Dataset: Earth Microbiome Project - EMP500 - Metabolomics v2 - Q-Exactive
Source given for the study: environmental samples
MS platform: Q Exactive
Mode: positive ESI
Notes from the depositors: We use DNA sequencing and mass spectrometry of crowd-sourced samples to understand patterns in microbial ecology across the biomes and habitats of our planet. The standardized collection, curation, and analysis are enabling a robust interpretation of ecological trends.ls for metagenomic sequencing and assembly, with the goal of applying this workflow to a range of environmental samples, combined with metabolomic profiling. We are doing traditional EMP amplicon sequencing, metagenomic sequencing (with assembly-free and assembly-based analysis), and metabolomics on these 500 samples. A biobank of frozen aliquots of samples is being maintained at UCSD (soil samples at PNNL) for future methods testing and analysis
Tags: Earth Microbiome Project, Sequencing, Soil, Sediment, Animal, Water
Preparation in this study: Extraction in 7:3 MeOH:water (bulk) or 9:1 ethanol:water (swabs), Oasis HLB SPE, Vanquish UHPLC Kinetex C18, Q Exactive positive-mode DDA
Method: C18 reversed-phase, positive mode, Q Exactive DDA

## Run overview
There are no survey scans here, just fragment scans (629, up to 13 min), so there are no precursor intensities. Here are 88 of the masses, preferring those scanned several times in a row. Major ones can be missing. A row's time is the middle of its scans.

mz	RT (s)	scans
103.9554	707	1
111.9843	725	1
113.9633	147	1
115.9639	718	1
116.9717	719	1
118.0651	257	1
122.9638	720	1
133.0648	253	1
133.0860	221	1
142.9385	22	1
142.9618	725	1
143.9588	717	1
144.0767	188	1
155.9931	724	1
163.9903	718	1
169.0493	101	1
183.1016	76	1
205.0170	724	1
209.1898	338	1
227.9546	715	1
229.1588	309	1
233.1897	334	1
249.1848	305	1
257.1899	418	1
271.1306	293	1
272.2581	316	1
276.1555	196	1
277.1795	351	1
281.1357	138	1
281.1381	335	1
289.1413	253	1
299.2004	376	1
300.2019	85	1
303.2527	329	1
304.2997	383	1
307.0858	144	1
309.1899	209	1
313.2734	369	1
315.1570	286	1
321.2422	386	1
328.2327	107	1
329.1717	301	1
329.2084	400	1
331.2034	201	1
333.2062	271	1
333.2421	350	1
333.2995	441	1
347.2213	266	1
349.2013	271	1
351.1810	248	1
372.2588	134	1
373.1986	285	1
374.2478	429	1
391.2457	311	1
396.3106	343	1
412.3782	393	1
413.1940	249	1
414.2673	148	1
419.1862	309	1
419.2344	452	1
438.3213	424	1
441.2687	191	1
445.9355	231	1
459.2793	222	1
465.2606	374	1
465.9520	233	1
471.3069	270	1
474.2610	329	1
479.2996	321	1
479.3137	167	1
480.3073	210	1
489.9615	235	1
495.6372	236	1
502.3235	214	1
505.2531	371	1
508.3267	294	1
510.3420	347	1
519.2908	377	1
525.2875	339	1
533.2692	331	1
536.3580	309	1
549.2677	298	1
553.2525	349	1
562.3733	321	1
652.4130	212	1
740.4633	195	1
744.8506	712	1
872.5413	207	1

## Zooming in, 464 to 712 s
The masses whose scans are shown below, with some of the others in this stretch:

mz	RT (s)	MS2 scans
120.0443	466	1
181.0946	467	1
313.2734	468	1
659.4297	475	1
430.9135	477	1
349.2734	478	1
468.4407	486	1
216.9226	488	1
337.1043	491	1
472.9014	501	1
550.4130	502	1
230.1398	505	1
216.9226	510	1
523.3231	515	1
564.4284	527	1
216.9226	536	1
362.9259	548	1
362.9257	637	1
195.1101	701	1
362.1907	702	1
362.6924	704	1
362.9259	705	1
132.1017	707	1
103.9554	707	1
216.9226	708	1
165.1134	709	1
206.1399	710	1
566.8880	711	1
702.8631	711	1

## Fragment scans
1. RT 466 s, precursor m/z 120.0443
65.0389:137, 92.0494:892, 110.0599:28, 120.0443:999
Assigned ions: 92.0494 C6H6N+, 65.0389 C5H5+. 2-Aminobenzoic acid, Nc1ccccc1C(=O)O; C7H7NO2, [M+H-H2O]+. No standard was run. Estimated probability 0.94.
Candidates for C7H7NO2 [M+H-H2O]+, with the chance of each: 2-Aminobenzoic acid, Nc1ccccc1C(=O)O 0.94; something else 0.06

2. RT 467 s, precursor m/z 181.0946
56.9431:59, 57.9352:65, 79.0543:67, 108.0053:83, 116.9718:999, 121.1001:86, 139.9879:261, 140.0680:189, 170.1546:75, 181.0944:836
Assigned product ions: 140.0680 C5H11NNaO2+, 108.0053 C3H3NNaO2+, 79.0543 C6H7+. Ion formula probably C7H14N2NaO2+. Some main peaks are unassigned, so the spectrum may be mixed.

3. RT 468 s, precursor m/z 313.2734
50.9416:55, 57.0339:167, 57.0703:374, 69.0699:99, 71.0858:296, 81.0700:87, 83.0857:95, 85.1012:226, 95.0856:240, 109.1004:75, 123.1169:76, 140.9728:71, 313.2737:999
Fragments: 71.0858 C5H11+, 57.0703 C4H9+. Ion formula C19H37O3+; adduct and structure open. Estimated probability 1.00. Class: Glycerolipids.

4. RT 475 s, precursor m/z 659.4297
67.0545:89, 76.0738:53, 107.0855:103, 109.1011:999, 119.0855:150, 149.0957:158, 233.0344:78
Tentatively Fucoxanthin, CC(=O)OC1CC(C)(C)C(=C=CC(C)=CC=CC(C)=CC=CC=C(C)C=CC=C(C)C(=O)CC23OC2(C)CC(O)CC3(C)C)C(C)(O)C1 (C42H58O6, [M+H]+). Estimated probability 0.51. Class: Prenol lipids.
Candidates for C42H58O6 [M+H]+, with the chance of each: Fucoxanthin, CC(=O)OC1CC(C)(C)C(=C=CC(C)=CC=CC(C)=CC=CC=C(C)C=CC=C(C)C(=O)CC23OC2(C)CC(O)CC3(C)C)C(C)(O)C1 0.51; CC(=O)OC1CC(O)C(=C=C(C)C(C)=CC=CC(C)=CC=CC=C(C)C=CC=C(C)C(=O)CC23OC2(C)CC(O)CC3(C)C)C(C)(C)C1 0.08; something else 0.41

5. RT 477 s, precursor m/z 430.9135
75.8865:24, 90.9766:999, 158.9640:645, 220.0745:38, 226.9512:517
Reads as salt cluster ion. Estimated probability 0.84.

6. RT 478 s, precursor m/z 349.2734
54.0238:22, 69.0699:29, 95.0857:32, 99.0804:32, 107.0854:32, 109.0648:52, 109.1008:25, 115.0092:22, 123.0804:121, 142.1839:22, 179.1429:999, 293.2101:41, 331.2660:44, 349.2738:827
Ion formula C22H37O3+; adduct and structure open. Estimated probability 1.00.

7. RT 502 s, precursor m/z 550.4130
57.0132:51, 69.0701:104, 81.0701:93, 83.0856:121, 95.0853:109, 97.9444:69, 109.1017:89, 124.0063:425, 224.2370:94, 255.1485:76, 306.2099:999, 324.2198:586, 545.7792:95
C29H60NO6S+; most likely C29H59NO6S as [M+H]+. No structure assigned. Estimated probability 0.96. Class: Fatty Acyls.
Candidates for C29H59NO6S [M+H]+, with the chance of each: CCCCCCCCCCCCC(O)C(=O)NC(CS(=O)(=O)O)C(O)CCCCCCCCCCCC 0.44; something else 0.56

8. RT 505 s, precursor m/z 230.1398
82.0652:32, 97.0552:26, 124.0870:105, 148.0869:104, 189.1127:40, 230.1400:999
Fragment formulas: 189.1127 C10H13N4+, 148.0869 C8H10N3+, 124.0870 C6H10N3+, 82.0652 C5H8N+. Ion formula C12H16N5+; adduct and structure open. Estimated probability 0.92.

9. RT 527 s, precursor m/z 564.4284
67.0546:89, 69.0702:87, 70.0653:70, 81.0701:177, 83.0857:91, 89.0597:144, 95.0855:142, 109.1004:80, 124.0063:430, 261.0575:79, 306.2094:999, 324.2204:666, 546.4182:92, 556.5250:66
Peaks explained: 546.4182 C30H60NO5S+, 324.2204 C15H34NO4S+, 306.2094 C15H32NO3S+, 124.0063 C2H6NO3S+, 95.0855 C7H11+, 81.0701 C6H9+. C30H62NO6S+; most likely C30H61NO6S as [M+H]+. No structure assigned. Estimated probability 0.96. Class: Fatty Acyls.
Candidates for C30H61NO6S [M+H]+, with the chance of each: CCCCCCCCCCCCCC(O)C(=O)NC(CS(=O)(=O)O)C(O)CCCCCCCCCCCC 0.13; something else 0.87

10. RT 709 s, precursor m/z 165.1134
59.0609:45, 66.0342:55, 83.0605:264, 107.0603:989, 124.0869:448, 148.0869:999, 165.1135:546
Assigned product ions: 148.0869 C8H10N3+, 124.0869 C6H10N3+, 107.0603 C6H7N2+, 83.0605 C4H7N2+. Ion formula C8H13N4+; adduct and structure open. Estimated probability 1.00.

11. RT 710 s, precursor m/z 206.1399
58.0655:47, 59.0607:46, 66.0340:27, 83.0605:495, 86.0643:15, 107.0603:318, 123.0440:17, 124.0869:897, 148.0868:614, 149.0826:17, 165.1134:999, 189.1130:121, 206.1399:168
Ion formula C10H16N5+; adduct and structure open. Estimated probability 1.00.

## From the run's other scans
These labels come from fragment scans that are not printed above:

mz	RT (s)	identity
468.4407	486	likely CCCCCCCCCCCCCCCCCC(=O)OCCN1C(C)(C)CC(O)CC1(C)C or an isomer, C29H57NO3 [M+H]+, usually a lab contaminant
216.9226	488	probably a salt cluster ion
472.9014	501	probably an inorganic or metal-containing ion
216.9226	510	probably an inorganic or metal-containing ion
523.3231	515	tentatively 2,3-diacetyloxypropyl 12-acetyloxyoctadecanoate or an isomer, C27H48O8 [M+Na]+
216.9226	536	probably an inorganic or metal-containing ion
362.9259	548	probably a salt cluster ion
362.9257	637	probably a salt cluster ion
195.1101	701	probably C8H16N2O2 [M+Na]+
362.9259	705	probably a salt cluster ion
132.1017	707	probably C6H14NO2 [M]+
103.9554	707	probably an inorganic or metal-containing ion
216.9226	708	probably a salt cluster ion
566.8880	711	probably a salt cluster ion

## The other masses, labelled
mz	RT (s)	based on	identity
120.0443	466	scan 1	2-Aminobenzoic acid, C7H7NO2 [M+H-H2O]+
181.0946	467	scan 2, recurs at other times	tentatively C7H14N2NaO2+ (the spectrum may be mixed) (perhaps background, or a peak's tail)
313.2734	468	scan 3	C19H37O3+
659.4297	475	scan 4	tentatively Fucoxanthin, C42H58O6 [M+H]+
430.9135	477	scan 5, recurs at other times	probably a salt cluster ion (perhaps background, or a peak's tail)
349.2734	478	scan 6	C22H37O3+
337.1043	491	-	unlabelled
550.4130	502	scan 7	probably C29H59NO6S [M+H]+
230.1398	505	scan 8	C12H16N5+
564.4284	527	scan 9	probably C30H61NO6S [M+H]+
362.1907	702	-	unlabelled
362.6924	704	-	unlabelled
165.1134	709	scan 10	C8H13N4+
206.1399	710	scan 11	C10H16N5+
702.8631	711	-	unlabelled